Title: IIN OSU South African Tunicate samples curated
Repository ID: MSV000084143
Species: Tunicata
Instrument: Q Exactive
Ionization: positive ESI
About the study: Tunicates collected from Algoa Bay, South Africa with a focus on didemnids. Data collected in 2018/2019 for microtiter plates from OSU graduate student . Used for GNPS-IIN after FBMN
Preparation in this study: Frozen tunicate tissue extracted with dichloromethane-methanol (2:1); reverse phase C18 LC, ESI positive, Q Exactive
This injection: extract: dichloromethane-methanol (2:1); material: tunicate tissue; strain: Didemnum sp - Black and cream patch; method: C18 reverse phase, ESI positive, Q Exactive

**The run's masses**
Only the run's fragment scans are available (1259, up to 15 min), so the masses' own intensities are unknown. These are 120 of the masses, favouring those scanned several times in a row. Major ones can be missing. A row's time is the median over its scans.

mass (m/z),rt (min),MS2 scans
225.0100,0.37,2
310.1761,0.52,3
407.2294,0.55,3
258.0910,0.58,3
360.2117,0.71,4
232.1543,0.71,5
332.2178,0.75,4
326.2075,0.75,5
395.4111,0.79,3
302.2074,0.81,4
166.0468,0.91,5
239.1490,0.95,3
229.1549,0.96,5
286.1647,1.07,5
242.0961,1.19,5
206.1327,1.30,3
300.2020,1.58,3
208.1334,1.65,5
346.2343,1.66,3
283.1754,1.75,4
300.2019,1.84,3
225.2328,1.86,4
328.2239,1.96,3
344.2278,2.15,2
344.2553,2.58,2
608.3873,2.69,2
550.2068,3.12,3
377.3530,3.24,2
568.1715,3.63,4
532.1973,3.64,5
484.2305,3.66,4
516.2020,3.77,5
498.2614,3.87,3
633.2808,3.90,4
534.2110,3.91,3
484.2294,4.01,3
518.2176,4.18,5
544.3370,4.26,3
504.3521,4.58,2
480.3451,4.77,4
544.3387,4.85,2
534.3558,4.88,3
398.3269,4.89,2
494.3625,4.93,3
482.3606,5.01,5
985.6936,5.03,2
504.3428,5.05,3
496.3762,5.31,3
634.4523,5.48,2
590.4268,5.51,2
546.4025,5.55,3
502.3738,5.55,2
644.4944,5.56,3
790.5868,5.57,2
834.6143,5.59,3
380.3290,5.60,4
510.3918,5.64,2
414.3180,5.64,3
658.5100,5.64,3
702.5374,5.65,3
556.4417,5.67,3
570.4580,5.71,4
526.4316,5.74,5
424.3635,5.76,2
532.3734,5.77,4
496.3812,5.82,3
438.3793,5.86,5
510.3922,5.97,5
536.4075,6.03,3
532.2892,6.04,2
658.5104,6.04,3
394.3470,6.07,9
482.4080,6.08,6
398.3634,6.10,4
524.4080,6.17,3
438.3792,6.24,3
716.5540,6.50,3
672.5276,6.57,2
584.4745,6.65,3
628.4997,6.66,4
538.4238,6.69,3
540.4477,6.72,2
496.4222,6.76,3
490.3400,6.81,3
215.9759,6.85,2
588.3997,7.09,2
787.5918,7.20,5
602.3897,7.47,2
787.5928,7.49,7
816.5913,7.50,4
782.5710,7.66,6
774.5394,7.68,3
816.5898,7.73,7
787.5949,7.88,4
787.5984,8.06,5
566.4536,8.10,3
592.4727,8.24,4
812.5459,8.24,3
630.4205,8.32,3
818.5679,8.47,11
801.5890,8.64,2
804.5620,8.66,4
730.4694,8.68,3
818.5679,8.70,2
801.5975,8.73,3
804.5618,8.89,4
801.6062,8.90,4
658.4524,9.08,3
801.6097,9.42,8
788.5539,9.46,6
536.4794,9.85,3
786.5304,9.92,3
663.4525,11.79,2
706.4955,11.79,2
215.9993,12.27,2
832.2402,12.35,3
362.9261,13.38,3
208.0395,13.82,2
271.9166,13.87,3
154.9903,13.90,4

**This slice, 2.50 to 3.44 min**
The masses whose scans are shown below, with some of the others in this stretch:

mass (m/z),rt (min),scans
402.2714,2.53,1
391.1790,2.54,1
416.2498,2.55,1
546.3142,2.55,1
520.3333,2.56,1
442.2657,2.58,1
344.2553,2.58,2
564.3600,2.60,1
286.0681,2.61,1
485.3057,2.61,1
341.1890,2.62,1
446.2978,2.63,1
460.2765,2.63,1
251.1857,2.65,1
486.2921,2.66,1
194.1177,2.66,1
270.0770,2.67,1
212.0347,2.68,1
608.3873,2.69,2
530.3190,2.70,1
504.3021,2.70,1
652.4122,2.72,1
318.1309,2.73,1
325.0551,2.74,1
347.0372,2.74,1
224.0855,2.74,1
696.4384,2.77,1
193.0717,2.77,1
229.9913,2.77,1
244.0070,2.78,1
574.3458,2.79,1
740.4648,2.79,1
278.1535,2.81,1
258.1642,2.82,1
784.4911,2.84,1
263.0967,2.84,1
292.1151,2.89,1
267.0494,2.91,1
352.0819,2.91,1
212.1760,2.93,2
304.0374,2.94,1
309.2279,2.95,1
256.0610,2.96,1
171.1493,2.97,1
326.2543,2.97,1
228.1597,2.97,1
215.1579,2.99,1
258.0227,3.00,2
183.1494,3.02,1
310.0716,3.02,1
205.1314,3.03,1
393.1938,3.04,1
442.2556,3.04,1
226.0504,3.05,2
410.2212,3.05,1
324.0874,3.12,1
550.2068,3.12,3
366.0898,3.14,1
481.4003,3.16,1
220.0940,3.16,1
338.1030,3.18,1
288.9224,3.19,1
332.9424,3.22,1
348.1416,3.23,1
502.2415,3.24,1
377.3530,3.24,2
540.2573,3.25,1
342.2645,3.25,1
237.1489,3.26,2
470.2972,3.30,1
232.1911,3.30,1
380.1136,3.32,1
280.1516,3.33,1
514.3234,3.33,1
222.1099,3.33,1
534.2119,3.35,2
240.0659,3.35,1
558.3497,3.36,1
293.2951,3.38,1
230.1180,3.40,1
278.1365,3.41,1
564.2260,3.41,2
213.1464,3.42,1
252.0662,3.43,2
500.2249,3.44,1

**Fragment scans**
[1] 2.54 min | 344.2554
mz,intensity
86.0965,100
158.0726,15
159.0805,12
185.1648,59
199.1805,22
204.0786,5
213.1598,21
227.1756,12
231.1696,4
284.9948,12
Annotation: [M+H]+ of C17H33N3O4; a weak lead is Val-Leu-Ile, CCC(C)C(NC(=O)C(CC(C)C)NC(=O)C(N)C(C)C)C(=O)O or something close to it.
Peak assignments: 231.1696 = C11H23N2O3+ (loss of C6H11NO); 227.1756 = C12H23N2O2+ (loss of C5H11NO2); 213.1598 = C11H21N2O2+ (loss of C6H13NO2); 199.1805 = C11H23N2O+ (loss of C6H11NO3); 185.1648 = C10H21N2O+ (loss of C7H13NO3); 159.0805 = C11H11O+; 158.0726 = C11H10O+•; 86.0965 = C5H12N+

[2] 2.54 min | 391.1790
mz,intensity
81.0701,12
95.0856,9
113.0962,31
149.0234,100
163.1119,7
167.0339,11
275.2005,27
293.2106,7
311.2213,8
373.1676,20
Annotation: Tentative composition C21H28ClN2O3+.
Peak assignments: 373.1676 = C21H26ClN2O2+ (loss of H2O); 275.2005 = C18H27O2+ (loss of C3HClN2O); 163.1119 = C11H15O+; 149.0234 = C8H5O3+; 113.0962 = C7H13O+; 95.0856 = C7H11+; 81.0701 = C6H9+

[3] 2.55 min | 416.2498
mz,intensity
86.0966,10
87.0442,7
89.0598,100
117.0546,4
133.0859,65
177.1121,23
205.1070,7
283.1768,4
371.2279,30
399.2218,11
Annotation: Ion C17H38NO10+, likely [M+NH4]+ of C17H34O10; structure open.
Peak assignments: 399.2218 = C17H35O10+ (loss of NH3); 371.2279 = C16H35O9+ (loss of CH3NO); 283.1768 = C12H27O7+ (loss of C5H11NO3); 205.1070 = C9H17O5+; 177.1121 = C8H17O4+; 133.0859 = C6H13O3+; 117.0546 = C5H9O3+; 89.0598 = C4H9O2+; 87.0442 = C4H7O2+
Chance of each structure for C17H34O10 [M+NH4]+: O=COCCOCCOCCOCCOCCOCCOCCOCCO (in silico) 0.20; other 0.80

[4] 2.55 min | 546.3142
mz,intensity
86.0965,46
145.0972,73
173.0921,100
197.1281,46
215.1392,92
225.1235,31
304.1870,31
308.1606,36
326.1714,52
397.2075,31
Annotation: Ion C24H44N5O9+, likely [M+H]+ of C24H43N5O9; structure open.
Peak assignments: 397.2075 = C18H29N4O6+ (loss of C6H15NO3); 326.1714 = C15H24N3O5+; 308.1606 = C15H22N3O4+; 304.1870 = C13H26N3O5+; 225.1235 = C11H17N2O3+; 215.1392 = C10H19N2O3+; 197.1281 = C10H17N2O2+; 173.0921 = C7H13N2O3+; 145.0972 = C6H13N2O2+; 86.0965 = C5H12N+

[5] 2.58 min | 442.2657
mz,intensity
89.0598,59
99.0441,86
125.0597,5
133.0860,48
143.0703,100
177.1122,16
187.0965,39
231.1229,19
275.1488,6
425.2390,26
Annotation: Ion C19H40NO10+, likely [M+NH4]+ of C19H36O10; structure open.
Peak assignments: 425.2390 = C19H37O10+ (loss of NH3); 231.1229 = C11H19O5+; 187.0965 = C9H15O4+; 177.1122 = C8H17O4+; 143.0703 = C7H11O3+; 133.0860 = C6H13O3+; 125.0597 = C7H9O2+; 99.0441 = C5H7O2+; 89.0598 = C4H9O2+

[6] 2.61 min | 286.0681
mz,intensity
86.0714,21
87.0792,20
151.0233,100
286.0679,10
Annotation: Ranked ion formulas (unconfirmed): C11H16N3O2S2+, score 0.56; C10H12N3O7+, score 0.09. If right, neutral C11H15N3O2S2, [M+H]+. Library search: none.

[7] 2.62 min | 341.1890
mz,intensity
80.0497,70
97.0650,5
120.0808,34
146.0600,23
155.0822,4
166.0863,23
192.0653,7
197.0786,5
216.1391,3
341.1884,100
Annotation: Ranked ion formulas (unconfirmed): C17H29N2O3S+, score 0.54. If right, neutral C17H28N2O3S, [M+H]+. If C17H29N2O3S+: fragment formulas: 216.1391 C14H18NO+, 192.0653 C10H10NO3+, 166.0863 C9H12NO2+, 155.0822 C7H11N2O2+, 146.0600 C9H8NO+, 120.0808 C8H10N+, 97.0650 C6H9O+, 80.0497 C5H6N+. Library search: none.

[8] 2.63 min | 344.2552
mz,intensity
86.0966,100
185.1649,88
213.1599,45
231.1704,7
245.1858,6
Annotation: [M+H]+ of C17H33N3O4; a weak lead is Val-Leu-Ile, CCC(C)C(NC(=O)C(CC(C)C)NC(=O)C(N)C(C)C)C(=O)O or something close to it.
Peak assignments: 245.1858 = C12H25N2O3+ (loss of C5H9NO); 231.1704 = C11H23N2O3+ (loss of C6H11NO); 213.1599 = C11H21N2O2+ (loss of C6H13NO2); 185.1649 = C10H21N2O+ (loss of C7H13NO3); 86.0966 = C5H12N+

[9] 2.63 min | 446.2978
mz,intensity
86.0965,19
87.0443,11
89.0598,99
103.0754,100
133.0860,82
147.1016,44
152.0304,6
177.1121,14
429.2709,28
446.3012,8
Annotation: Ion C19H44NO10+, likely [M+NH4]+ of C19H40O10; structure open.
Peak assignments: 446.3012 = C19H44NO10+ precursor; 429.2709 = C19H41O10+ (loss of NH3); 177.1121 = C8H17O4+; 147.1016 = C7H15O3+; 133.0860 = C6H13O3+; 103.0754 = C5H11O2+; 89.0598 = C4H9O2+; 87.0443 = C4H7O2+
Chance of each structure for C19H40O10 [M+NH4]+: nonaethylene glycol monomethyl ether, COCCOCCOCCOCCOCCOCCOCCOCCOCCO 0.50; other 0.50

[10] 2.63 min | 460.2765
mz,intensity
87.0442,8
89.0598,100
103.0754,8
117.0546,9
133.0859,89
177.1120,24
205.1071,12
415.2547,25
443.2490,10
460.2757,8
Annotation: Ion C19H42NO11+, likely [M+NH4]+ of C19H38O11; structure open.
Peak assignments: 460.2757 = C19H42NO11+ precursor; 443.2490 = C19H39O11+ (loss of NH3); 415.2547 = C18H39O10+ (loss of CH3NO); 205.1071 = C9H17O5+; 177.1120 = C8H17O4+; 133.0859 = C6H13O3+; 117.0546 = C5H9O3+; 103.0754 = C5H11O2+; 89.0598 = C4H9O2+; 87.0442 = C4H7O2+
Chance of each structure for C19H38O11 [M+NH4]+: O=COCCOCCOCCOCCOCCOCCOCCOCCOCCO (in silico) 0.18; O=C(O)CCOCCOCCOCCOCCOCCOCCOCCOCCO 0.12; other 0.70

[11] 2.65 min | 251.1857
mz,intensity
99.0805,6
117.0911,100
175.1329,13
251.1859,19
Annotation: Ion C12H27O5+, likely [M+H]+ of C12H26O5; structure open.
Peak assignments: 251.1859 = C12H27O5+ precursor; 175.1329 = C9H19O3+ (loss of C3H8O2); 117.0911 = C6H13O2+ (loss of C6H14O3); 99.0805 = C6H11O+
Chance of each structure for C12H26O5 [M+H]+: CC(O)COCC(C)OC(C)COCC(C)O 0.29; Tetrapropylene glycol, CC(O)COC(C)COC(C)COC(C)CO 0.18; CC(O)COC(C)COCC(C)OCC(C)O 0.17; 1-[2-[2-(2-hydroxypropoxy)propoxy]propoxy]propan-2-ol, CC(O)COCC(C)OCC(C)OCC(C)O 0.09; 3-[3-[3-(3-hydroxypropoxy)propoxy]propoxy]propan-1-ol, OCCCOCCCOCCCOCCCO 0.09; other 0.18

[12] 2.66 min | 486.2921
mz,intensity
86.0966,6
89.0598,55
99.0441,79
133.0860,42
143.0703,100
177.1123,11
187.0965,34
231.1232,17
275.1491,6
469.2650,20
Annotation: Ion C21H44NO11+, likely [M+NH4]+ of C21H40O11; structure open.
Peak assignments: 469.2650 = C21H41O11+ (loss of NH3); 231.1232 = C11H19O5+; 187.0965 = C9H15O4+; 177.1123 = C8H17O4+; 143.0703 = C7H11O3+; 133.0860 = C6H13O3+; 99.0441 = C5H7O2+; 89.0598 = C4H9O2+
Chance of each structure for C21H40O11 [M+NH4]+: CC(=O)CCC(=O)OCCOCCOCCOCCOCCOCCOCCOCCO (in silico) 0.15; C=CC(=O)OCCOCCOCCOCCOCCOCCOCCOCCOCCO 0.03; other 0.82

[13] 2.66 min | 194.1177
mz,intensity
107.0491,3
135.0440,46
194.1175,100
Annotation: The ion is C11H16NO2+.
Peak assignments: 194.1175 = C11H16NO2+ precursor; 135.0440 = C8H7O2+ (loss of C3H9N); 107.0491 = C7H7O+ (loss of C4H9NO)

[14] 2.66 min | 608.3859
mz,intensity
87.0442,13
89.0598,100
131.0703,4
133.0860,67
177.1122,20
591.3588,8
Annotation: Formula C26H54O14, ion [M+NH4]+. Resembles HO-PEG13-OH (OCCOCCOCCOCCOCCOCCOCCOCCOCCOCCOCCOCCOCCO) but not peak for peak; possibly an isomer.
Peak assignments: 177.1122 = C8H17O4+; 133.0860 = C6H13O3+; 89.0598 = C4H9O2+; 87.0442 = C4H7O2+

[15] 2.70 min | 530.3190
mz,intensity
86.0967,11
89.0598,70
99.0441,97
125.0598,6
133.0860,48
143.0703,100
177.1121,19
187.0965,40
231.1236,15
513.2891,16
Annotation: Ion C23H48NO12+, likely [M+NH4]+ of C23H44O12; structure open.
Peak assignments: 513.2891 = C23H45O12+ (loss of NH3); 231.1236 = C11H19O5+; 187.0965 = C9H15O4+; 177.1121 = C8H17O4+; 143.0703 = C7H11O3+; 133.0860 = C6H13O3+; 125.0598 = C7H9O2+; 99.0441 = C5H7O2+; 89.0598 = C4H9O2+
Chance of each structure for C23H44O12 [M+NH4]+: C=CC(=O)OCCOCCOCCOCCOCCOCCOCCOCCOCCOCCO 0.24; COC(=O)C(C)=COCCOCCOCCOCCOCCOCCOCCOCCOCCO 0.05; CC(=O)CCC(=O)OCCOCCOCCOCCOCCOCCOCCOCCOCCO (in silico) 0.05; other 0.66

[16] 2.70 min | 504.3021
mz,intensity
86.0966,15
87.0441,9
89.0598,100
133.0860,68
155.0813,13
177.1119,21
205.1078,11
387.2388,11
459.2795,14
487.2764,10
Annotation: Ion C21H46NO12+, likely [M+NH4]+ of C21H42O12; structure open.
Peak assignments: 487.2764 = C21H43O12+ (loss of NH3); 459.2795 = C20H43O11+ (loss of CH3NO); 387.2388 = C20H35O7+; 205.1078 = C9H17O5+; 177.1119 = C8H17O4+; 133.0860 = C6H13O3+; 89.0598 = C4H9O2+; 87.0441 = C4H7O2+
Chance of each structure for C21H42O12 [M+NH4]+: O=C(O)CCOCCOCCOCCOCCOCCOCCOCCOCCOCCO 0.14; COC(=O)COCCOCCOCCOCCOCCOCCOCCOCCOCCO 0.07; other 0.79

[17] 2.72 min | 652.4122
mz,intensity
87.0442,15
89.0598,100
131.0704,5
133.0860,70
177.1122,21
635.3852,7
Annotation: [M+NH4]+ of C28H58O15. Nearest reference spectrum HO-PEG14-OH, OCCOCCOCCOCCOCCOCCOCCOCCOCCOCCOCCOCCOCCOCCO; the fit is partial, so an isomer is as likely.
Peak assignments: 635.3852 = C28H59O15+ (loss of NH3); 177.1122 = C8H17O4+; 133.0860 = C6H13O3+; 131.0704 = C6H11O3+; 89.0598 = C4H9O2+; 87.0442 = C4H7O2+

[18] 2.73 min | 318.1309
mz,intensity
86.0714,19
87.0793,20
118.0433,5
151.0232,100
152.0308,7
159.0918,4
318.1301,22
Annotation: Ranked ion formulas (unconfirmed): C13H24N3O2S2+, score 0.25. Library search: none.

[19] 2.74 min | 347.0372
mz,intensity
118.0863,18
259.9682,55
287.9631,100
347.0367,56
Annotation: The ion is C14H17BrN2NaO2+. Another ion of the same compound would help confirm this.
Peak assignments: 347.0367 = C14H17BrN2NaO2+ precursor; 287.9631 = C11H8BrNNaO2+ (loss of C3H9N); 259.9682 = C10H8BrNNaO+ (loss of C4H9NO); 118.0863 = C5H12NO2+

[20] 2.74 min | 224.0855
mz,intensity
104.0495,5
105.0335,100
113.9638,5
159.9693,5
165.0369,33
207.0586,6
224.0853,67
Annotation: Formula C10H13N3OS ([M+H]+), rings plus double bonds: 6. No structure assigned.
Peak assignments: 224.0853 = C10H14N3OS+ precursor; 207.0586 = C10H11N2OS+ (loss of NH3); 165.0369 = C9H9OS+ (loss of CH5N3); 105.0335 = C7H5O+ (loss of C3H9N3S); 104.0495 = C7H6N+ (loss of C3H8N2OS)

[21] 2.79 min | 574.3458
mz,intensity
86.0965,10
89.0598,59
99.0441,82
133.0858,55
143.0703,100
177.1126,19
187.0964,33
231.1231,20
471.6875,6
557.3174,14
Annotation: Ion C25H52NO13+, likely [M+NH4]+ of C25H48O13; structure open.
Peak assignments: 557.3174 = C25H49O13+ (loss of NH3); 231.1231 = C11H19O5+; 187.0964 = C9H15O4+; 177.1126 = C8H17O4+; 143.0703 = C7H11O3+; 133.0858 = C6H13O3+; 99.0441 = C5H7O2+; 89.0598 = C4H9O2+
Chance of each structure for C25H48O13 [M+NH4]+: C=CC(=O)OCCOCCOCCOCCOCCOCCOCCOCCOCCOCCOCCO 0.20; CC(=O)CCC(=O)OCCOCCOCCOCCOCCOCCOCCOCCOCCOCCO (in silico) 0.13; other 0.67

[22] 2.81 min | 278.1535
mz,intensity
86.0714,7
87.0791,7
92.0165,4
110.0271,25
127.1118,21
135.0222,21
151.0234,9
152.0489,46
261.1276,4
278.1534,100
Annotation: Ion C11H24N3O3S+, likely [M+H]+ of C11H23N3O3S; structure open.
Peak assignments: 278.1534 = C11H24N3O3S+ precursor; 261.1276 = C11H21N2O3S+ (loss of NH3); 127.1118 = C8H15O+ (loss of C3H9N3O2S); 110.0271 = C2H8NO2S+ (loss of C9H16N2O); 92.0165 = C2H6NOS+ (loss of C9H18N2O2); 86.0714 = C3H8N3+ (loss of C8H16O3S)

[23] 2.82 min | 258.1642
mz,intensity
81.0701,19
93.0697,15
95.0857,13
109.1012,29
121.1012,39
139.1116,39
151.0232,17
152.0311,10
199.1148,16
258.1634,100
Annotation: Fragments with one fitting formula: 121.1012 C9H13+, 109.1012 C8H13+, 95.0857 C7H11+, 93.0697 C7H9+, 81.0701 C6H9+. Ranked ion formulas (unconfirmed): C12H24N3OS+, score 0.11. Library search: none.

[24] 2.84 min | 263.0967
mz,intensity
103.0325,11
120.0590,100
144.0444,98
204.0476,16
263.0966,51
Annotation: Ion C12H15N4OS+, likely [M+H]+ of C12H14N4OS; structure open.
Peak assignments: 263.0966 = C12H15N4OS+ precursor; 204.0476 = C11H10NOS+ (loss of CH5N3); 144.0444 = C9H6NO+ (loss of C3H9N3S); 120.0590 = C3H10N3S+ (loss of C9H5NO); 103.0325 = C3H7N2S+ (loss of C9H8N2O)

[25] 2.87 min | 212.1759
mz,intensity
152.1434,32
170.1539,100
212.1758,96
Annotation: Ion C11H22N3O+, likely [M+H]+ of C11H21N3O; structure open.
Peak assignments: 212.1758 = C11H22N3O+ precursor; 170.1539 = C10H20NO+ (loss of CH2N2); 152.1434 = C10H18N+ (loss of CH4N2O)

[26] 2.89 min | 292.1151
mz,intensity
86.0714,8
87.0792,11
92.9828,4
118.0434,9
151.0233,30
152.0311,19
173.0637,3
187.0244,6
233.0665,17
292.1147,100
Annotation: Ranked ion formulas (unconfirmed): C11H22N3O2S2+, score 0.70. If right, neutral C11H21N3O2S2, [M+H]+. If C11H22N3O2S2+: peaks explained: 233.0665 C10H17O2S2+, 187.0244 C8H11OS2+, 173.0637 C8H13O2S+, 152.0311 C3H10N3S2+, 118.0434 C3H8N3S+, 92.9828 C2H5S2+, 86.0714 C3H8N3+. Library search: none.

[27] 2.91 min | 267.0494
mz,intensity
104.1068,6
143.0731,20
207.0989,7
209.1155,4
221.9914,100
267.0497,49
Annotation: Ion C12H16BrN2+, likely [M+H]+ of C12H15BrN2; structure open. Likely class: Indoles and derivatives.
Peak assignments: 267.0497 = C12H16BrN2+ precursor; 221.9914 = C10H9BrN+ (loss of C2H7N); 143.0731 = C10H9N+•
Chance of each structure for C12H15BrN2 [M+H]+: 5-Bromo-DMT, CN(C)CCc1c[nH]c2ccc(Br)cc12 0.25; 2-(6-bromo-1H-indol-3-yl)-N,N-dimethylethanamine, CN(C)CCc1c[nH]c2cc(Br)ccc12 0.07; other 0.68

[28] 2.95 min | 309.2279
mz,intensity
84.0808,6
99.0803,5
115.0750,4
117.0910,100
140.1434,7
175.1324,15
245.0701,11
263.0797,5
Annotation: Ion C15H33O6+, likely [M+H]+ of C15H32O6; structure open.
Peak assignments: 175.1324 = C9H19O3+ (loss of C6H14O3); 117.0910 = C6H13O2+ (loss of C9H20O4); 115.0750 = C6H11O2+; 99.0803 = C6H11O+
Chance of each structure for C15H32O6 [M+H]+: PPG (5), CC(O)COC(C)COC(C)COC(C)COC(C)CO 0.18; OCCCOCCCOCCCOCCCOCCCO 0.09; CC(O)COCC(C)OC(C)COCC(C)OC(C)CO 0.05; other 0.68

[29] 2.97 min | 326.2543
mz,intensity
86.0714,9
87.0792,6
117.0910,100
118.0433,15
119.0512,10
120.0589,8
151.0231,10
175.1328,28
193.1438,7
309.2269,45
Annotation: Appears at about the same time as scan 28, and the two masses fit one molecule, C15H32O6, as [M+H]+ there and [M+NH4]+ here. [M+NH4]+ of C15H32O6; a weak lead is PPG (5), CC(O)COC(C)COC(C)COC(C)COC(C)CO or something close to it.
Peak assignments: 309.2269 = C15H33O6+ (loss of NH3); 193.1438 = C9H21O4+ (loss of C6H15NO2); 175.1328 = C9H19O3+; 117.0910 = C6H13O2+
Chance of each structure for C15H32O6 [M+NH4]+: PPG (5), CC(O)COC(C)COC(C)COC(C)COC(C)CO 0.32; OCCCOCCCOCCCOCCCOCCCO 0.22; CC(O)COCC(C)OCC(C)OCC(C)OCC(C)O (in silico) 0.06; CC(O)COC(C)COCC(C)OCC(C)OCC(C)O 0.04; CC(O)COCC(C)OC(C)COCC(C)OC(C)CO 0.03; other 0.33

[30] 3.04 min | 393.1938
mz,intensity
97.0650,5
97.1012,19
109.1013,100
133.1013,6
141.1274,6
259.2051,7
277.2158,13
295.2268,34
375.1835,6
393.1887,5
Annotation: Fragments with one fitting formula: 133.1013 C10H13+, 109.1013 C8H13+, 97.1012 C7H13+. Formula: undetermined. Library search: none.

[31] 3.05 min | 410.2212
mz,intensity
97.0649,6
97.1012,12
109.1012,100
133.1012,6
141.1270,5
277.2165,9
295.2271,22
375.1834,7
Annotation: Fragments with one fitting formula: 133.1012 C10H13+, 109.1012 C8H13+, 97.1012 C7H13+. Formula: undetermined. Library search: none.

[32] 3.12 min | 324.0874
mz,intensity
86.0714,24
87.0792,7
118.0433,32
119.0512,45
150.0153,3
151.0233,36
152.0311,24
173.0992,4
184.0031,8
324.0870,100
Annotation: Ranked ion formulas (unconfirmed): C10H18N3O7S+, score 0.12. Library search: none.

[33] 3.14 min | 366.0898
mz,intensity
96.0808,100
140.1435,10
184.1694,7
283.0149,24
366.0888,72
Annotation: Fragments with one fitting formula: 140.1435 C9H18N+, 96.0808 C6H10N+. Formula: undetermined. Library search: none.

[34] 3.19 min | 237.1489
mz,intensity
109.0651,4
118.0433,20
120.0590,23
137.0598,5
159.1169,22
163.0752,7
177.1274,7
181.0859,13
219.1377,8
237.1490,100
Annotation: Ion C14H21O3+, likely [M+H]+ of C14H20O3; structure open.
Peak assignments: 237.1490 = C14H21O3+ precursor; 219.1377 = C14H19O2+ (loss of H2O); 181.0859 = C10H13O3+ (loss of C4H8); 177.1274 = C12H17O+ (loss of C2H4O2); 163.0752 = C10H11O2+ (loss of C4H10O); 159.1169 = C12H15+ (loss of C2H6O3); 137.0598 = C8H9O2+ (loss of C6H12O); 109.0651 = C7H9O+ (loss of C7H12O2)

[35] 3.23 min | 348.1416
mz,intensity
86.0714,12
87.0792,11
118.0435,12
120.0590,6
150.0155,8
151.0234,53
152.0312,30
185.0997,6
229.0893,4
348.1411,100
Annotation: Ranked ion formulas (unconfirmed): C14H26N3O3S2+, score 0.24. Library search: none.

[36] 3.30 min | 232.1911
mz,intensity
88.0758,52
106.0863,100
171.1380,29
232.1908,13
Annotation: [M+H]+ of C12H25NO3, probably N,N-bis(2-hydroxyethyl)octanamide, CCCCCCCC(=O)N(CCO)CCO.
Peak assignments: 232.1908 = C12H26NO3+ precursor; 171.1380 = C10H19O2+ (loss of C2H7NO); 106.0863 = C4H12NO2+ (*N(CCO)CCO); 88.0758 = C4H10NO+ (loss of C8H16O2)
Chance of each structure for C12H25NO3 [M+H]+: N,N-bis(2-hydroxyethyl)octanamide, CCCCCCCC(=O)N(CCO)CCO 0.78; other 0.22

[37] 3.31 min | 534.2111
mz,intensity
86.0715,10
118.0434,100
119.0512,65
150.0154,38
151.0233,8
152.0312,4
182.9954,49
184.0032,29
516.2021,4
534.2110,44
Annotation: Ranked ion formulas (unconfirmed): C22H36N3O10S+, score 0.15. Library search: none.

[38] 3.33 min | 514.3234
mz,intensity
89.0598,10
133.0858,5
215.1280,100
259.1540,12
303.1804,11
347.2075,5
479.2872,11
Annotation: Ion C23H48NO11+, likely [M+NH4]+ of C23H44O11; structure open.
Peak assignments: 479.2872 = C23H43O10+ (loss of H2O + NH3); 259.1540 = C13H23O5+; 215.1280 = C11H19O4+; 133.0858 = C6H13O3+; 89.0598 = C4H9O2+
Chance of each structure for C23H44O11 [M+NH4]+: O=C(O)CCCCCCCC(=O)OCCOCCOCCOCCOCCOCCOCCO (in silico) 0.15; O=C(CCCCCCCC(=O)OCCOCCOCCOCCO)OCCOCCOCCO (in silico) 0.07; other 0.78

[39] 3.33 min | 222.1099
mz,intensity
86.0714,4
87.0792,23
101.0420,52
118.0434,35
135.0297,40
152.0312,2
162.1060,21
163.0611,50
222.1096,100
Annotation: Ranked ion formulas (unconfirmed): C8H20N3S2+, score 0.35. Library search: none.

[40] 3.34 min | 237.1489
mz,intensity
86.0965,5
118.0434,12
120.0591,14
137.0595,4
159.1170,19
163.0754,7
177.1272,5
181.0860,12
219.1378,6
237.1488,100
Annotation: Neutral losses: H2O to 219.1378, C4H8 to 181.0860, C2H4O2 to 177.1272. Fragments with one fitting formula: 159.1170 C12H15+, 86.0965 C5H12N+. Formula: undetermined. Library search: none.

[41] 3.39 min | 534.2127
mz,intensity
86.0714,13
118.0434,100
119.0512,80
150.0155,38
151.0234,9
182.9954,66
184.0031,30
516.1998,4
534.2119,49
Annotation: Ranked ion formulas (unconfirmed): C22H36N3O10S+, score 0.18. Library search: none.

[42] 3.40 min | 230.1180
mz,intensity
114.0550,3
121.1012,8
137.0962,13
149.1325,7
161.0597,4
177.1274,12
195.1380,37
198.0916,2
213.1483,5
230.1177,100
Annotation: Fragments with one fitting formula: 121.1012 C9H13+. Formula: undetermined. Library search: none.

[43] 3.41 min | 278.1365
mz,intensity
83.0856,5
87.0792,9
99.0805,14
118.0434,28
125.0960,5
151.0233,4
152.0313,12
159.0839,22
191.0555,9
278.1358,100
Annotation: Fragments with one fitting formula: 83.0856 C6H11+. Formula: undetermined. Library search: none.

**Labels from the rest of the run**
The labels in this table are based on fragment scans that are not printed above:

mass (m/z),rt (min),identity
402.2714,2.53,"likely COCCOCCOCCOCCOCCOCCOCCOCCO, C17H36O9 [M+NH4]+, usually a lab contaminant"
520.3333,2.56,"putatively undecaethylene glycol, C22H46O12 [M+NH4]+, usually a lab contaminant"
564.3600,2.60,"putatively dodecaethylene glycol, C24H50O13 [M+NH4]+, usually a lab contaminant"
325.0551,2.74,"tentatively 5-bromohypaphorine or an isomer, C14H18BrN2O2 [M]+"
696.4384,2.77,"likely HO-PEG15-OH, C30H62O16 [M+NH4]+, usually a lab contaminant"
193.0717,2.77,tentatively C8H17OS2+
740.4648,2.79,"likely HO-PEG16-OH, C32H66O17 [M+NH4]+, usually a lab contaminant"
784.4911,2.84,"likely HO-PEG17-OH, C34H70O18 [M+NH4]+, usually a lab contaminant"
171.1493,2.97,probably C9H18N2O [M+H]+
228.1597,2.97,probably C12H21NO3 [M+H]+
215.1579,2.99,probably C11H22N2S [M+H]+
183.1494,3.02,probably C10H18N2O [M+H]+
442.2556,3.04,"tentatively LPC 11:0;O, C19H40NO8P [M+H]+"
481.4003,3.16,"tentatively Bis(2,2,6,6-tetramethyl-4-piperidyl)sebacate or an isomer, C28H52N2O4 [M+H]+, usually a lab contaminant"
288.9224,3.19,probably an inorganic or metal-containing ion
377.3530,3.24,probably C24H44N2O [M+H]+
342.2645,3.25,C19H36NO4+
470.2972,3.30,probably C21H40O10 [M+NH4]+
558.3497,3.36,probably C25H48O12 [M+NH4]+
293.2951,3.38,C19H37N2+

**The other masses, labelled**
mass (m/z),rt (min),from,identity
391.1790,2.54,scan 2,tentatively C21H28ClN2O3+
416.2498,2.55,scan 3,probably C17H34O10 [M+NH4]+
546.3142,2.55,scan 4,probably C24H43N5O9 [M+H]+
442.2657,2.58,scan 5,probably C19H36O10 [M+NH4]+
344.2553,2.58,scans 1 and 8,"tentatively Val-Leu-Ile or an isomer, C17H33N3O4 [M+H]+"
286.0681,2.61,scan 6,unknown
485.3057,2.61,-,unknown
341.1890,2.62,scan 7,unknown
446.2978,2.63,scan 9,probably C19H40O10 [M+NH4]+
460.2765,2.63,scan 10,probably C19H38O11 [M+NH4]+
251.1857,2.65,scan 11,probably C12H26O5 [M+H]+
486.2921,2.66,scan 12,probably C21H40O11 [M+NH4]+
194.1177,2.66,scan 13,C11H16NO2+
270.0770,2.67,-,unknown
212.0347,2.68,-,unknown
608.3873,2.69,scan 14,"tentatively HO-PEG13-OH or an isomer, C26H54O14 [M+NH4]+, usually a lab contaminant"
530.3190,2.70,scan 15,probably C23H44O12 [M+NH4]+
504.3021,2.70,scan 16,probably C21H42O12 [M+NH4]+
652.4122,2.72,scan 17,"tentatively HO-PEG14-OH or an isomer, C28H58O15 [M+NH4]+, usually a lab contaminant"
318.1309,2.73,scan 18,unknown
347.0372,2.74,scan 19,probably C14H17BrN2NaO2+
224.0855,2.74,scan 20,probably C10H13N3OS [M+H]+
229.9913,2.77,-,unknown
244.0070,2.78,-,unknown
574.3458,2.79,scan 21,probably C25H48O13 [M+NH4]+
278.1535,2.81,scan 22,probably C11H23N3O3S [M+H]+
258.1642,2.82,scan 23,unknown
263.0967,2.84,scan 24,probably C12H14N4OS [M+H]+
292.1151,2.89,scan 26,unknown
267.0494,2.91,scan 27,probably C12H15BrN2 [M+H]+
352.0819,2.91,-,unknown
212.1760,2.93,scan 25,probably C11H21N3O [M+H]+
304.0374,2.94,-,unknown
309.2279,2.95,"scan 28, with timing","probably [M+H]+ of the molecule that gives 326.2543 (tentatively PPG (5) or an isomer), usually a lab contaminant"
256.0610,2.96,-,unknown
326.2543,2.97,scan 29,"tentatively PPG (5) or an isomer, C15H32O6 [M+NH4]+, usually a lab contaminant"
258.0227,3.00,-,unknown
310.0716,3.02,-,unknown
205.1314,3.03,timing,probably [M+Na]+ of the molecule that gives 183.1494 (C10H18N2O)
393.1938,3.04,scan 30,unknown
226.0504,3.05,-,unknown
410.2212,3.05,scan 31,unknown
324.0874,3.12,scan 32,unknown
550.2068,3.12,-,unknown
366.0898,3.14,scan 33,unknown
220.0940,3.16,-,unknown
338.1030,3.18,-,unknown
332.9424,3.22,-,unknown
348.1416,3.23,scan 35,unknown
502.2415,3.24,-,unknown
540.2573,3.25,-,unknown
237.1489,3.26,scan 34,probably C14H20O3 [M+H]+
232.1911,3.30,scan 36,"likely N,N-bis(2-hydroxyethyl)octanamide, C12H25NO3 [M+H]+, usually a lab contaminant"
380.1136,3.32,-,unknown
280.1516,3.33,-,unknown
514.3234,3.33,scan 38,probably C23H44O11 [M+NH4]+
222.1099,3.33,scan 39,unknown
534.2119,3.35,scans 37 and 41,unknown
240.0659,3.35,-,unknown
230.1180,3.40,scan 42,unknown
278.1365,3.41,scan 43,unknown
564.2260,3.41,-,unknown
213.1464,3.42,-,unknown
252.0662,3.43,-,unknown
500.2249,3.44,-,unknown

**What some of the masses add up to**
- At 2.97 min, 2 masses probably come from one molecule, tentatively PPG (5) or an isomer (C15H32O6), usually a lab contaminant: 326.2543 [M+NH4]+ and 309.2279 [M+H]+.
- At 3.02 min, 2 masses probably come from one molecule, C10H18N2O: 183.1494 [M+H]+ and 205.1314 [M+Na]+.